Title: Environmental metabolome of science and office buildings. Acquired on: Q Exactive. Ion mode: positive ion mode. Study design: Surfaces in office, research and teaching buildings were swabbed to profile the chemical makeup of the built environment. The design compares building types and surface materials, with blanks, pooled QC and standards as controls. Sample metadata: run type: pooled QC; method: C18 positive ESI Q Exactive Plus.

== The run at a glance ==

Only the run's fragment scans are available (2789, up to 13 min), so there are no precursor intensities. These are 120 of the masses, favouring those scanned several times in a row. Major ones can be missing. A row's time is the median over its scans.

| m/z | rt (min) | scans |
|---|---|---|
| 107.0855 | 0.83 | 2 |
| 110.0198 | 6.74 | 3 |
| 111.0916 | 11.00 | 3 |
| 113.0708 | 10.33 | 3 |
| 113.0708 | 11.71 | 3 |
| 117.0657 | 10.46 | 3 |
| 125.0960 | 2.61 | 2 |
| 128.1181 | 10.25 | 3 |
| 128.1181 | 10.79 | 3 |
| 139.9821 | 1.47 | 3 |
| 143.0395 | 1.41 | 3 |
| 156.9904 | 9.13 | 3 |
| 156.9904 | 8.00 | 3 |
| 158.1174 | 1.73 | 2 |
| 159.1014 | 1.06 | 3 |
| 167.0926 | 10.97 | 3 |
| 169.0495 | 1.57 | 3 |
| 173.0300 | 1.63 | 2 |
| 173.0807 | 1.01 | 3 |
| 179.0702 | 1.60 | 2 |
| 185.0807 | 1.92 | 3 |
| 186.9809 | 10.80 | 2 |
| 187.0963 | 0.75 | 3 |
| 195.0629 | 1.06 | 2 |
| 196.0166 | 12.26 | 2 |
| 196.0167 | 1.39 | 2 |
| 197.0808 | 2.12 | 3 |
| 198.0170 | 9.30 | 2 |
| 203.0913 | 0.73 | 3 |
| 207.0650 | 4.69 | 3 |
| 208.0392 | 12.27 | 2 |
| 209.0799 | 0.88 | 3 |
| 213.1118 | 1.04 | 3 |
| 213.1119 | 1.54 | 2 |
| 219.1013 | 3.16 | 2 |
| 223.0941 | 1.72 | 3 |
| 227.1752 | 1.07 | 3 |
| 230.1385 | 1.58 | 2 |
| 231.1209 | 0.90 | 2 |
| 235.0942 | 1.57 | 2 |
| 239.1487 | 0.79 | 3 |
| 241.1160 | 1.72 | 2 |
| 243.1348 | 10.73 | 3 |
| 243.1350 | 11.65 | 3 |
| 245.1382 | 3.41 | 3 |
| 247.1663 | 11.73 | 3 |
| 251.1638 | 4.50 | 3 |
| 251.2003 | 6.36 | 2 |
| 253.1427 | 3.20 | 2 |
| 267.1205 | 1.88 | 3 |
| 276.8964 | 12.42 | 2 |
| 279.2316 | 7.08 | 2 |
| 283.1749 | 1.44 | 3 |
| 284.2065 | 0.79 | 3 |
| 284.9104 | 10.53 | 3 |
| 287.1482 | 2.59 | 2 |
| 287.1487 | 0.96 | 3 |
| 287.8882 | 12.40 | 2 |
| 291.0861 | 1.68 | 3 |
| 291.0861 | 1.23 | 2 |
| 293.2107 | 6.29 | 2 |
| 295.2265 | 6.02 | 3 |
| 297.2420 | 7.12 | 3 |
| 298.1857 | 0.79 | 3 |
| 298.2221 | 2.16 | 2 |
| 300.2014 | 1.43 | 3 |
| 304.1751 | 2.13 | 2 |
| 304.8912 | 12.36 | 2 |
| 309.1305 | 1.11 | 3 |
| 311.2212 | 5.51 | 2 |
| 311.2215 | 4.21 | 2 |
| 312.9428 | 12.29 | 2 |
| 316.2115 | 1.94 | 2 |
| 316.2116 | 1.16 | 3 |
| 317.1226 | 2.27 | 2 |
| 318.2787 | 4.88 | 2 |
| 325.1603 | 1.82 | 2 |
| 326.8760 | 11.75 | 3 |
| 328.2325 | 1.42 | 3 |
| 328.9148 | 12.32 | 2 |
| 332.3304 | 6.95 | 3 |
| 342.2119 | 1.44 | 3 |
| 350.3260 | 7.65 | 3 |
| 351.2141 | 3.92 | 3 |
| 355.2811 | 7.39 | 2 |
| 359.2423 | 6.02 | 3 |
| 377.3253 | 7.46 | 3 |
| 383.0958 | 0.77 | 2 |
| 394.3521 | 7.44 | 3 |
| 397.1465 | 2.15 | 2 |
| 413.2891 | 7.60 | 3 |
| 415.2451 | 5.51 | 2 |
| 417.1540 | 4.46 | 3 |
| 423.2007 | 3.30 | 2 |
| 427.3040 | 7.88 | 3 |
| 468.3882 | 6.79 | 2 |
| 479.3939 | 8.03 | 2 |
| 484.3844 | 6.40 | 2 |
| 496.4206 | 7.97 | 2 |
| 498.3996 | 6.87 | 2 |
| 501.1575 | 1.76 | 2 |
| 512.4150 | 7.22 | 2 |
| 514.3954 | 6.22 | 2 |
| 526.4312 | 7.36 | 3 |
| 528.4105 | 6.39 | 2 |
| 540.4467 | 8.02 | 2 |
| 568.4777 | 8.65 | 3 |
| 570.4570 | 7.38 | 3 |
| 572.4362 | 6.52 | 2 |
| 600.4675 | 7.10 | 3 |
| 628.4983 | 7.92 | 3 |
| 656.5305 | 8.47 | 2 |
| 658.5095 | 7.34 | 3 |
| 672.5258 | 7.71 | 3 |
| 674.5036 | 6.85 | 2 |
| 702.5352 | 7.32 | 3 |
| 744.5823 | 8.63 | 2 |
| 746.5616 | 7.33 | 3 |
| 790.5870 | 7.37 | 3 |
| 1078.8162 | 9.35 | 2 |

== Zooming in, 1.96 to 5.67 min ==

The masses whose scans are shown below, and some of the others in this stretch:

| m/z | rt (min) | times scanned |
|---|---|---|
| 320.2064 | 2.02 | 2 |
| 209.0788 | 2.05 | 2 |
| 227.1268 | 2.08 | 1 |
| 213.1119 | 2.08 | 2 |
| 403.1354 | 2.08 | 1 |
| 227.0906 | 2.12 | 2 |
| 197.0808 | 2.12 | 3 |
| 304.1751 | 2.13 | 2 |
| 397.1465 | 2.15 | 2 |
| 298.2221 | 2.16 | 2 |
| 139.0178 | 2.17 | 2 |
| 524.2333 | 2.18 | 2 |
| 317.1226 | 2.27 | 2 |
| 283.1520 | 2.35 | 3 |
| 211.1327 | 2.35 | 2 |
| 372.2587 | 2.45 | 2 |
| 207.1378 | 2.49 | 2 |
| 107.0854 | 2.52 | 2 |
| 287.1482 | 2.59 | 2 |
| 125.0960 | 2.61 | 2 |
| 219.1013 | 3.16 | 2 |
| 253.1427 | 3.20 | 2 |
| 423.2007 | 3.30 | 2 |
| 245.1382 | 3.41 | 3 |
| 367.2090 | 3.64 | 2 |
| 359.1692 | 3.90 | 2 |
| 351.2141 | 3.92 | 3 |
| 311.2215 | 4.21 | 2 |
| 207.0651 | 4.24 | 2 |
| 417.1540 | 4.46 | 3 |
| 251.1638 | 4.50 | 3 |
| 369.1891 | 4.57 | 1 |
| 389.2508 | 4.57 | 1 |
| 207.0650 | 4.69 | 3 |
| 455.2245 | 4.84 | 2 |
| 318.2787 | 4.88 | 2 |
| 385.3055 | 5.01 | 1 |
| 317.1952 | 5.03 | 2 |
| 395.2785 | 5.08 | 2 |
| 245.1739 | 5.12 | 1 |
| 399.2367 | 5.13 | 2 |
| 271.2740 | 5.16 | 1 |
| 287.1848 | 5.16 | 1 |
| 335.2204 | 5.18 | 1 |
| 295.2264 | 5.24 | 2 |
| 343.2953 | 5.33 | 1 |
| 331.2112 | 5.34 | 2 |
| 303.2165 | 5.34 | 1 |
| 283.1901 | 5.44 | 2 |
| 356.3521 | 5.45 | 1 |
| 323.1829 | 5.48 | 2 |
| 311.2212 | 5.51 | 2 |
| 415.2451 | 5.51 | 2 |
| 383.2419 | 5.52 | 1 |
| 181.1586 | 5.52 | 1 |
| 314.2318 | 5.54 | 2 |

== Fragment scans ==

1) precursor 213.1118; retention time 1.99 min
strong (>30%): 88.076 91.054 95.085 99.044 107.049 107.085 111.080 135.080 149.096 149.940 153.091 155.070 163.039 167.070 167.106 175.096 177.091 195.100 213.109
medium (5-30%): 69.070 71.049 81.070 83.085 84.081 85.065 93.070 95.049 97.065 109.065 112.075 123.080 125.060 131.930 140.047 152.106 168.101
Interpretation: Precursor loses 2 H2O to 177.091, C2H6O to 167.070, C2H4O2 to 153.091, CH2O2 + H2O to 149.096. Small ions: 155.070 C8H11O3+, 149.096 C10H13O+, 135.080 C9H11O+, 125.060 C7H9O2+, 123.080 C8H11O+, 111.080 C7H11O+, 109.065 C7H9O+, 107.085 C8H11+, 107.049 C7H7O+, 99.044 C5H7O2+, 97.065 C6H9O+, 95.085 C7H11+, 95.049 C6H7O+, 93.070 C7H9+, 91.054 C7H7+, 88.076 C4H10NO+, 85.065 C5H9O+, 84.081 C5H10N+, 83.085 C6H11+, 81.070 C6H9+, 71.049 C4H7O+, 69.070 C5H9+.

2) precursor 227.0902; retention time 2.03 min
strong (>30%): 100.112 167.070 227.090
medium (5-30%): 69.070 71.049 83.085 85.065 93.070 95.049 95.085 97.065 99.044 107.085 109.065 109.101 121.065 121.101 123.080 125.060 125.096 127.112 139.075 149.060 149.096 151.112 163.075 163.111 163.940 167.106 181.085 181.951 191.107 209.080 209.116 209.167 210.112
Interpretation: Ion C11H15O5+, likely [M+H]+ of C11H14O5; structure open.

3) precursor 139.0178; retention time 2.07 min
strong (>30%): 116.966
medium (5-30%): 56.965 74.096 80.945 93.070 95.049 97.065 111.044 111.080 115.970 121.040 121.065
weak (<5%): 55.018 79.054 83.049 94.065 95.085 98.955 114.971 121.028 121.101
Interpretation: Not annotated.

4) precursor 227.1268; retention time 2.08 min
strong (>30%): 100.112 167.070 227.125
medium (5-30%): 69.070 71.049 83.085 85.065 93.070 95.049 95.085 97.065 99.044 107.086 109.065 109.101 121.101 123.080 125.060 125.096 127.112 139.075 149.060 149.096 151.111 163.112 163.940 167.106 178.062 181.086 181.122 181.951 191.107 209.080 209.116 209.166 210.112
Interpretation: Precursor loses 2 H2O to 191.107, C2H6O to 181.086, C2H4O2 to 167.106, CH2O2 + H2O to 163.112. Small ions: 163.112 C11H15O+, 151.111 C10H15O+, 149.096 C10H13O+, 127.112 C8H15O+, 125.096 C8H13O+, 125.060 C7H9O2+, 123.080 C8H11O+, 121.101 C9H13+, 109.101 C8H13+, 109.065 C7H9O+, 107.086 C8H11+, 99.044 C5H7O2+, 97.065 C6H9O+, 95.085 C7H11+, 95.049 C6H7O+, 93.070 C7H9+, 85.065 C5H9O+, 83.085 C6H11+, 71.049 C4H7O+, 69.070 C5H9+.

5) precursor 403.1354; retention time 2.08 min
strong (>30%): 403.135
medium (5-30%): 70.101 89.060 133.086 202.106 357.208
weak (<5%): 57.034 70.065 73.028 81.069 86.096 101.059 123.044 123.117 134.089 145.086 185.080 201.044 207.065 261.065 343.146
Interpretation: Small ions: 145.086 C7H13O3+, 133.086 C6H13O3+, 123.117 C9H15+, 123.044 C7H7O2+, 101.059 C5H9O2+, 89.060 C4H9O2+, 86.096 C5H12N+, 81.069 C6H9+, 73.028 C3H5O2+, 70.065 C4H8N+, 57.034 C3H5O+.

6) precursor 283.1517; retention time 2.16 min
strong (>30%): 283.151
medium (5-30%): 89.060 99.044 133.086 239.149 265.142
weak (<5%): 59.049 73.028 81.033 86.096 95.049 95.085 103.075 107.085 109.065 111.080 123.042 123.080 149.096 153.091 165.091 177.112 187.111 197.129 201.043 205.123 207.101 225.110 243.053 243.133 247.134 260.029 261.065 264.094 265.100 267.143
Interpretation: Ranked ion formulas (unconfirmed): C13H24NaO5+, score 0.22. Precursor loses H2O to 265.142. Small ions: 133.086 C6H13O3+, 123.080 C8H11O+, 111.080 C7H11O+, 107.085 C8H11+, 103.075 C5H11O2+, 99.044 C5H7O2+, 95.085 C7H11+, 89.060 C4H9O2+, 86.096 C5H12N+, 81.033 C5H5O+, 73.028 C3H5O2+, 59.049 C3H7O+.

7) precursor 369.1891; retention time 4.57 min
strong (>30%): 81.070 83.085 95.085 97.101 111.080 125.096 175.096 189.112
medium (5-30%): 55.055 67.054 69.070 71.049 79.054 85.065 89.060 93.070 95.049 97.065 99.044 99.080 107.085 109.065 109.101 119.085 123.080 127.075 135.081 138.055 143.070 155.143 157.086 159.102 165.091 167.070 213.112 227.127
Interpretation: Ion C17H30NaO7+, likely [M+Na]+ of C17H30O7; structure open. This scan alone may not settle the call.
Fragment ions:
  55.055 C4H7+
  67.054 C5H7+
  69.070 C5H9+
  71.049 C4H7O+
  79.054 C6H7+
  81.070 C6H9+
  83.085 C6H11+
  85.065 C5H9O+
  89.060 C4H9O2+
  93.070 C7H9+
  95.049 C6H7O+
  95.085 C7H11+
  97.065 C6H9O+
  97.101 C7H13+
  99.044 C5H7O2+
  99.080 C6H11O+
  107.085 C8H11+
  109.065 C7H9O+
  109.101 C8H13+
  111.080 C7H11O+
  119.085 C9H11+
  123.080 C8H11O+
  125.096 C8H13O+
  127.075 C7H11O2+
  135.081 C9H11O+
  143.070 C7H11O3+
  155.143 C10H19O+
  157.086 C8H13O3+
  159.102 C8H15O3+
  165.091 C10H13O2+
  167.070 C9H11O3+
  175.096 C8H15O4+ (C9H15NaO3 lost)
  189.112 C9H17O4+ (C8H13NaO3 lost)
  213.112 C11H17O4+ (C6H13NaO3 lost)
  227.127 C12H19O4+ (C5H11NaO3 lost)

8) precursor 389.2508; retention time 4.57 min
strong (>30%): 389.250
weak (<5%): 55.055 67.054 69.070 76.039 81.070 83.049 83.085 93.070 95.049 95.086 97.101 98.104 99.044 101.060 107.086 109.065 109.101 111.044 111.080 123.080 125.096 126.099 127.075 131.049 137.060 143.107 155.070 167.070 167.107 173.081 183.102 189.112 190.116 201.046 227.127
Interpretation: Ion C18H38NaO7+, likely [M+Na]+ of C18H38O7; structure open. Another ion of the same compound would help confirm this.
Fragment ions:
  55.055 C4H7+
  67.054 C5H7+
  69.070 C5H9+
  81.070 C6H9+
  83.049 C5H7O+
  83.085 C6H11+
  93.070 C7H9+
  95.049 C6H7O+
  95.086 C7H11+
  97.101 C7H13+
  99.044 C5H7O2+
  101.060 C5H9O2+
  107.086 C8H11+
  109.065 C7H9O+
  109.101 C8H13+
  111.044 C6H7O2+
  111.080 C7H11O+
  123.080 C8H11O+
  125.096 C8H13O+
  127.075 C7H11O2+
  131.049 C9H7O+
  137.060 C8H9O2+
  143.107 C8H15O2+
  155.070 C8H11O3+
  167.070 C9H11O3+
  167.107 C10H15O2+
  173.081 C8H13O4+
  183.102 C10H15O3+
  189.112 C9H17O4+
  389.250 C18H38NaO7+ precursor

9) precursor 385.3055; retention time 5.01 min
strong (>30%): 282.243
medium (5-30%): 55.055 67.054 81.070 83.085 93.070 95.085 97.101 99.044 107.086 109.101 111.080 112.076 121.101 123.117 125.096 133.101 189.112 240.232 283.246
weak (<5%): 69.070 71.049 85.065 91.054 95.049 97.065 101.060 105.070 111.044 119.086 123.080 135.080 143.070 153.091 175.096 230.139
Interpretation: Ion C21H41N2O4+, likely [M+H]+ of C21H40N2O4; structure open.
Fragment ions:
  55.055 C4H7+
  67.054 C5H7+
  69.070 C5H9+
  71.049 C4H7O+
  81.070 C6H9+
  83.085 C6H11+
  93.070 C7H9+
  95.049 C6H7O+
  95.085 C7H11+
  97.065 C6H9O+
  97.101 C7H13+
  99.044 C5H7O2+
  101.060 C5H9O2+
  107.086 C8H11+
  109.101 C8H13+
  111.044 C6H7O2+
  111.080 C7H11O+
  112.076 C6H10NO+
  119.086 C9H11+
  121.101 C9H13+
  123.080 C8H11O+
  123.117 C9H15+
  125.096 C8H13O+
  133.101 C10H13+
  189.112 C9H17O4+ (C12H24N2 lost)
  240.232 C15H30NO+ (C6H11NO3 lost)
  282.243 C17H32NO2+ (C4H9NO2 lost)

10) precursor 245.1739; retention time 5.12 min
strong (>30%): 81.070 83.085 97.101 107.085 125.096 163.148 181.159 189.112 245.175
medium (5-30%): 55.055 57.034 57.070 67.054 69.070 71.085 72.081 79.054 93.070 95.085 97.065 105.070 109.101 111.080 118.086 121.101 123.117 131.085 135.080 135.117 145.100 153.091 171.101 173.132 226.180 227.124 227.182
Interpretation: Tentatively Brassylic acid, O=C(O)CCCCCCCCCCCC(=O)O or a related isomer (C13H24O4, [M+H]+).
Fragment ions:
  55.055 C4H7+ (C9H18O4 lost)
  57.034 C3H5O+ (C10H20O3 lost)
  57.070 C4H9+ (C9H16O4 lost)
  67.054 C5H7+ (C8H18O4 lost)
  69.070 C5H9+ (C8H16O4 lost)
  71.085 C5H11+ (C8H14O4 lost)
  79.054 C6H7+
  81.070 C6H9+ (C7H16O4 lost)
  83.085 C6H11+ (C7H14O4 lost)
  93.070 C7H9+
  95.085 C7H11+ (C6H14O4 lost)
  97.065 C6H9O+ (C7H16O3 lost)
  97.101 C7H13+ (C6H12O4 lost)
  105.070 C8H9+
  107.085 C8H11+
  109.101 C8H13+ (C5H12O4 lost)
  111.080 C7H11O+ (C6H14O3 lost)
  121.101 C9H13+
  123.117 C9H15+ (C4H10O4 lost)
  125.096 C8H13O+ (C5H12O3 lost)
  131.085 C10H11+
  135.117 C10H15+
  145.100 C11H13+
  163.148 C12H19+
  171.101 C9H15O3+ (C4H10O lost)
  173.132 C13H17+
  181.159 C12H21O+ (CH2O2 + H2O lost)
  189.112 C9H17O4+ (C4H8 lost)
  245.175 C13H25O4+ precursor
Ranked candidates for C13H24O4 [M+H]+:
  Brassylic acid, O=C(O)CCCCCCCCCCCC(=O)O 0.49
  not listed 0.51

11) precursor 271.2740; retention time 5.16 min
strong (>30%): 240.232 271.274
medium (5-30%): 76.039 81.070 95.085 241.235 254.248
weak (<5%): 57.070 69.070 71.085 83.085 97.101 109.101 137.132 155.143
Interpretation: Ion C16H35N2O+, likely [M+H]+ of C16H34N2O; structure open.
Fragment ions:
  81.070 C6H9+
  83.085 C6H11+ (C10H24N2O lost)
  95.085 C7H11+
  97.101 C7H13+ (C9H22N2O lost)
  137.132 C10H17+
  240.232 C15H30NO+ (CH5N lost)
  254.248 C16H32NO+ (NH3 lost)
  271.274 C16H35N2O+ precursor
Ranked candidates for C16H34N2O [M+H]+:
  N-[3-(methylamino)propyl]dodecanamide, CCCCCCCCCCCC(=O)NCCCNC 0.25
  not listed 0.75

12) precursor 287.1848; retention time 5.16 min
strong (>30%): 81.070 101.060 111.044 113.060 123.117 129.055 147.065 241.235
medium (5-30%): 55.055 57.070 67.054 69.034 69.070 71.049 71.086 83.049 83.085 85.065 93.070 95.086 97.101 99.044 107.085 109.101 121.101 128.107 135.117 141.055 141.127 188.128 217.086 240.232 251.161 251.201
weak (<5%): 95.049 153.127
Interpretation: The ion is C15H27O5+.
Fragment ions:
  55.055 C4H7+
  57.070 C4H9+
  67.054 C5H7+
  69.034 C4H5O+
  69.070 C5H9+
  71.049 C4H7O+
  71.086 C5H11+
  81.070 C6H9+
  83.049 C5H7O+
  83.085 C6H11+
  85.065 C5H9O+
  93.070 C7H9+ (C8H18O5 lost)
  95.049 C6H7O+ (C9H20O4 lost)
  95.086 C7H11+ (C8H16O5 lost)
  97.101 C7H13+ (C8H14O5 lost)
  99.044 C5H7O2+ (C10H20O3 lost)
  101.060 C5H9O2+ (C10H18O3 lost)
  107.085 C8H11+ (C7H16O5 lost)
  109.101 C8H13+ (C7H14O5 lost)
  111.044 C6H7O2+ (C9H20O3 lost)
  113.060 C6H9O2+ (C9H18O3 lost)
  121.101 C9H13+ (C6H14O5 lost)
  123.117 C9H15+ (C6H12O5 lost)
  129.055 C6H9O3+ (C9H18O2 lost)
  135.117 C10H15+ (C5H12O5 lost)
  141.055 C7H9O3+ (C8H18O2 lost)
  141.127 C9H17O+ (C6H10O4 lost)
  147.065 C6H11O4+ (C9H16O lost)
  153.127 C10H17O+ (C5H10O4 lost)

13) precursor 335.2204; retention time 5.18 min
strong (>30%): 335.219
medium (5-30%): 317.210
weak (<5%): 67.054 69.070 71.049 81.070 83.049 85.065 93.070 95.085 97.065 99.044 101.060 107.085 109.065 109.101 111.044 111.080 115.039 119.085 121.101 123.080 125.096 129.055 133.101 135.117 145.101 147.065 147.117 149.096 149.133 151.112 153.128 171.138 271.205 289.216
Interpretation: Tentative composition C20H31O4+.
Fragment ions:
  67.054 C5H7+
  69.070 C5H9+
  71.049 C4H7O+
  81.070 C6H9+
  83.049 C5H7O+
  85.065 C5H9O+
  93.070 C7H9+
  95.085 C7H11+
  97.065 C6H9O+
  99.044 C5H7O2+
  101.060 C5H9O2+
  107.085 C8H11+
  109.065 C7H9O+
  109.101 C8H13+
  111.044 C6H7O2+
  111.080 C7H11O+
  115.039 C5H7O3+
  119.085 C9H11+
  121.101 C9H13+
  123.080 C8H11O+
  125.096 C8H13O+
  129.055 C6H9O3+
  133.101 C10H13+
  135.117 C10H15+
  145.101 C11H13+ (C9H18O4 lost)
  147.065 C6H11O4+ (C14H20 lost)
  147.117 C11H15+ (C9H16O4 lost)
  149.096 C10H13O+ (C10H18O3 lost)
  149.133 C11H17+ (C9H14O4 lost)
  151.112 C10H15O+ (C10H16O3 lost)
  153.128 C10H17O+ (C10H14O3 lost)
  171.138 C10H19O2+ (C10H12O2 lost)
  271.205 C19H27O+ (CH2O2 + H2O lost)
  289.216 C19H29O2+ (CH2O2 lost)
  317.210 C20H29O3+ (H2O lost)
  335.219 C20H31O4+ precursor

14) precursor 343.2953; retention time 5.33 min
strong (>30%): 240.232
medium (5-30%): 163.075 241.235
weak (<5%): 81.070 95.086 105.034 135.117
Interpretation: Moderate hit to Lauramidopropyl betaine, [N+](C)(C)(CCCNC(=O)CCCCCCCCCCC)CC(=O)[O-]; C19H38N2O3 as [M+H]+. The formula is firmer than the structure. Branching and double-bond position are not determined by this spectrum.
Fragment ions:
  81.070 C6H9+
  95.086 C7H11+
  240.232 C15H30NO+ (C4H9NO2 lost)

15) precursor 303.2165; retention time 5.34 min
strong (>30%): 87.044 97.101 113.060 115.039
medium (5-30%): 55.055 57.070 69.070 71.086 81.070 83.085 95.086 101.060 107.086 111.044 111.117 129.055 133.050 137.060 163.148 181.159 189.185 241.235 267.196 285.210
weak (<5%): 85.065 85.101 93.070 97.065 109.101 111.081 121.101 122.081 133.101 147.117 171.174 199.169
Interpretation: Ion C16H31O5+, likely [M+H]+ of C16H30O5; structure open.
Fragment ions:
  55.055 C4H7+
  57.070 C4H9+
  69.070 C5H9+
  71.086 C5H11+
  81.070 C6H9+
  83.085 C6H11+
  87.044 C4H7O2+
  93.070 C7H9+
  95.086 C7H11+
  97.065 C6H9O+
  97.101 C7H13+
  101.060 C5H9O2+
  107.086 C8H11+
  111.044 C6H7O2+
  111.117 C8H15+ (C8H16O5 lost)
  113.060 C6H9O2+ (C10H22O3 lost)
  115.039 C5H7O3+ (C11H24O2 lost)
  121.101 C9H13+
  129.055 C6H9O3+ (C10H22O2 lost)
  133.050 C5H9O4+ (C11H22O lost)
  133.101 C10H13+
  137.060 C8H9O2+
  163.148 C12H19+
  181.159 C12H21O+ (C4H10O4 lost)
  189.185 C11H25O2+ (C5H6O3 lost)

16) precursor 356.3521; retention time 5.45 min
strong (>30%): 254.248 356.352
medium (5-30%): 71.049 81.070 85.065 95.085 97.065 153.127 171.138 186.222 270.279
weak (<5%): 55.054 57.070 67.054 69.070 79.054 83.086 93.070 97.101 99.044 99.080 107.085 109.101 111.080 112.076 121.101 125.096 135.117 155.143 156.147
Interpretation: Tentative composition C22H46NO2+.
Fragment ions:
  57.070 C4H9+
  67.054 C5H7+
  69.070 C5H9+
  71.049 C4H7O+
  81.070 C6H9+
  83.086 C6H11+
  85.065 C5H9O+
  93.070 C7H9+
  95.085 C7H11+
  97.065 C6H9O+
  97.101 C7H13+
  107.085 C8H11+
  109.101 C8H13+
  112.076 C6H10NO+
  125.096 C8H13O+
  135.117 C10H15+
  153.127 C10H17O+
  155.143 C10H19O+
  171.138 C10H19O2+ (C12H27N lost)
  186.222 C12H28N+ (C10H18O2 lost)
  254.248 C16H32NO+ (C6H14O lost)
  270.279 C17H36NO+ (C5H10O lost)
  356.352 C22H46NO2+ precursor

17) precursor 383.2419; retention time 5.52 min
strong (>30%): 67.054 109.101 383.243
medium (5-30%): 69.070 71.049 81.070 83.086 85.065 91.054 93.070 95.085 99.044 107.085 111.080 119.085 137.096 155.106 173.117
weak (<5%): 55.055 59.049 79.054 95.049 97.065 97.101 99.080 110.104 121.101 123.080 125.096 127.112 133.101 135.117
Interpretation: Tentative composition C21H35O6+. Another ion of the same compound would help confirm this.
Fragment ions:
  55.055 C4H7+
  59.049 C3H7O+
  67.054 C5H7+
  69.070 C5H9+
  71.049 C4H7O+
  81.070 C6H9+
  83.086 C6H11+
  85.065 C5H9O+
  91.054 C7H7+
  93.070 C7H9+
  95.085 C7H11+
  99.044 C5H7O2+
  107.085 C8H11+
  109.101 C8H13+
  111.080 C7H11O+
  119.085 C9H11+
  121.101 C9H13+
  125.096 C8H13O+
  137.096 C9H13O+
  155.106 C9H15O2+
  173.117 C9H17O3+
  383.243 C21H35O6+ precursor

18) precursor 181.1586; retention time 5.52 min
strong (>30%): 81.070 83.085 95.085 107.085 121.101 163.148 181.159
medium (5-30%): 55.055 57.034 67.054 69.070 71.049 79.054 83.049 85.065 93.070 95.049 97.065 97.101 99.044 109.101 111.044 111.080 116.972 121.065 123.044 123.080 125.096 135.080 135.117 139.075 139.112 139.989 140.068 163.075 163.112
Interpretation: The ion is C12H21O+.
Fragment ions:
  55.055 C4H7+ (C8H14O lost)
  57.034 C3H5O+ (C9H16 lost)
  67.054 C5H7+ (C7H14O lost)
  69.070 C5H9+ (C7H12O lost)
  71.049 C4H7O+ (C8H14 lost)
  79.054 C6H7+ (C6H14O lost)
  81.070 C6H9+ (C6H12O lost)
  83.049 C5H7O+ (C7H14 lost)
  83.085 C6H11+ (C6H10O lost)
  85.065 C5H9O+ (C7H12 lost)
  93.070 C7H9+ (C5H12O lost)
  95.049 C6H7O+ (C6H14 lost)
  95.085 C7H11+ (C5H10O lost)
  97.065 C6H9O+ (C6H12 lost)
  97.101 C7H13+ (C5H8O lost)
  107.085 C8H11+ (C4H10O lost)
  109.101 C8H13+ (C4H8O lost)
  111.080 C7H11O+ (C5H10 lost)
  121.101 C9H13+ (C3H8O lost)
  123.080 C8H11O+ (C4H10 lost)
  125.096 C8H13O+ (C4H8 lost)
  135.117 C10H15+ (C2H6O lost)
  139.112 C9H15O+ (C3H6 lost)
  163.148 C12H19+ (H2O lost)
  181.159 C12H21O+ precursor

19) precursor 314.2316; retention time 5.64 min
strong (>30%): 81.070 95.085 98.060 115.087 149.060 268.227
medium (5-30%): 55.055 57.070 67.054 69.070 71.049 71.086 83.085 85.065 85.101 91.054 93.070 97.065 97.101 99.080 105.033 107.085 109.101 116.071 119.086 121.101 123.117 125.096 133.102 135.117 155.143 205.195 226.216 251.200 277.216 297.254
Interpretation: Tentative composition C17H32NO4+.
Fragment ions:
  55.055 C4H7+
  57.070 C4H9+
  67.054 C5H7+
  69.070 C5H9+
  71.049 C4H7O+
  71.086 C5H11+
  81.070 C6H9+
  83.085 C6H11+
  85.065 C5H9O+
  85.101 C6H13+
  91.054 C7H7+
  93.070 C7H9+
  95.085 C7H11+
  97.065 C6H9O+
  97.101 C7H13+
  98.060 C5H8NO+
  99.080 C6H11O+
  105.033 C7H5O+
  107.085 C8H11+
  109.101 C8H13+
  116.071 C5H10NO2+ (C12H22O2 lost)
  119.086 C9H11+
  121.101 C9H13+ (C8H19NO4 lost)
  123.117 C9H15+ (C8H17NO4 lost)
  125.096 C8H13O+ (C9H19NO3 lost)
  133.102 C10H13+
  135.117 C10H15+ (C7H17NO4 lost)
  149.060 C9H9O2+
  155.143 C10H19O+ (C7H13NO3 lost)
  205.195 C15H25+ (C2H7NO4 lost)
  226.216 C14H28NO+ (C3H4O3 lost)
  251.200 C16H27O2+ (CH5NO2 lost)
  268.227 C16H30NO2+ (CH2O2 lost)

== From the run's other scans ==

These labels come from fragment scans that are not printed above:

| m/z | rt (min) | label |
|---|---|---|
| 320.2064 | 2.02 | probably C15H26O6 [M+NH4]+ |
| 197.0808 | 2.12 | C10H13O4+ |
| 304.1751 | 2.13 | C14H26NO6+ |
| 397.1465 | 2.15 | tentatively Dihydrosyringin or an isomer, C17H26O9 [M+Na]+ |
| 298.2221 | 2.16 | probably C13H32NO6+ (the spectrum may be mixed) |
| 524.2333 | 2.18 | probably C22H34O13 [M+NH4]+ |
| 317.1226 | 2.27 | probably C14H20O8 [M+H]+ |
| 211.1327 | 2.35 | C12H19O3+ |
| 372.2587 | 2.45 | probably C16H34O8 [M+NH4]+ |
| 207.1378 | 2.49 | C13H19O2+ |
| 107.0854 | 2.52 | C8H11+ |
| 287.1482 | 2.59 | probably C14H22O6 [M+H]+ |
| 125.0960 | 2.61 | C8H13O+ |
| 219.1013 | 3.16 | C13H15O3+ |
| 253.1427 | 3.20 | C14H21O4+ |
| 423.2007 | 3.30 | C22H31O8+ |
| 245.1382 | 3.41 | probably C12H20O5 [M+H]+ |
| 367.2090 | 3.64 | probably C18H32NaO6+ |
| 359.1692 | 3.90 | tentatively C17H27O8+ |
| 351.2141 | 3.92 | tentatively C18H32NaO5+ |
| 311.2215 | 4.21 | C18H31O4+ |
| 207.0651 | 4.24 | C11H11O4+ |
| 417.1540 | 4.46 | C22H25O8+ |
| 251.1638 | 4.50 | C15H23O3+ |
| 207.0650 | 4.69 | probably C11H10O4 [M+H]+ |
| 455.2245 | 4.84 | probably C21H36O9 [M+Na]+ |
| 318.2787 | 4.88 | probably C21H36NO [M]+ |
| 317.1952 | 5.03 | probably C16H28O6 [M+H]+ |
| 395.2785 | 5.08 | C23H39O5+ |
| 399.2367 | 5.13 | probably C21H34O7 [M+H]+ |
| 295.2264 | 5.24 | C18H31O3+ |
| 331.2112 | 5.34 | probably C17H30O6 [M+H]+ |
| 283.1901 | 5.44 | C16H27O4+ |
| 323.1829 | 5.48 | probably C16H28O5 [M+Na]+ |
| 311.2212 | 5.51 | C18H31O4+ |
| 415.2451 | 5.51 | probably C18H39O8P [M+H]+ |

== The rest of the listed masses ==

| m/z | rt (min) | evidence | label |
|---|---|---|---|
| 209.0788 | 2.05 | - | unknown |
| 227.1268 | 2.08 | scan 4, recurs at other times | unknown (perhaps background, or a peak's tail) |
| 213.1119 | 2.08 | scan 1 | unknown |
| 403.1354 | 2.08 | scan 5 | unknown |
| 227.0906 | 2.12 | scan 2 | probably C11H14O5 [M+H]+ |
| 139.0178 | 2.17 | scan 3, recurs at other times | unknown (perhaps background, or a peak's tail) |
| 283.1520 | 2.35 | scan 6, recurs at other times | unknown (perhaps background, or a peak's tail) |
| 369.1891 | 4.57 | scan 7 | probably C17H30O7 [M+Na]+ |
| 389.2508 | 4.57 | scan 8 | probably C18H38O7 [M+Na]+ |
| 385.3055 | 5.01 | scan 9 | probably C21H40N2O4 [M+H]+ |
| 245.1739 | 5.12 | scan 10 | tentatively Brassylic acid or an isomer, C13H24O4 [M+H]+, usually a lab contaminant |
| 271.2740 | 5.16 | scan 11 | probably C16H34N2O [M+H]+ |
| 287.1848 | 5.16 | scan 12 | C15H27O5+ |
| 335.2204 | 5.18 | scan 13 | tentatively C20H31O4+ |
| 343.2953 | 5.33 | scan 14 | tentatively Lauramidopropyl betaine or an isomer, C19H38N2O3 [M+H]+, usually a lab contaminant |
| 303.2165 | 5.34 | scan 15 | probably C16H30O5 [M+H]+ |
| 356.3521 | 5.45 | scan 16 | tentatively C22H46NO2+ |
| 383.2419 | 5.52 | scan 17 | tentatively C21H35O6+ |
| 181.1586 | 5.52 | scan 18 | C12H21O+ |
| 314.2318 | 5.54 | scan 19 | tentatively C17H32NO4+ |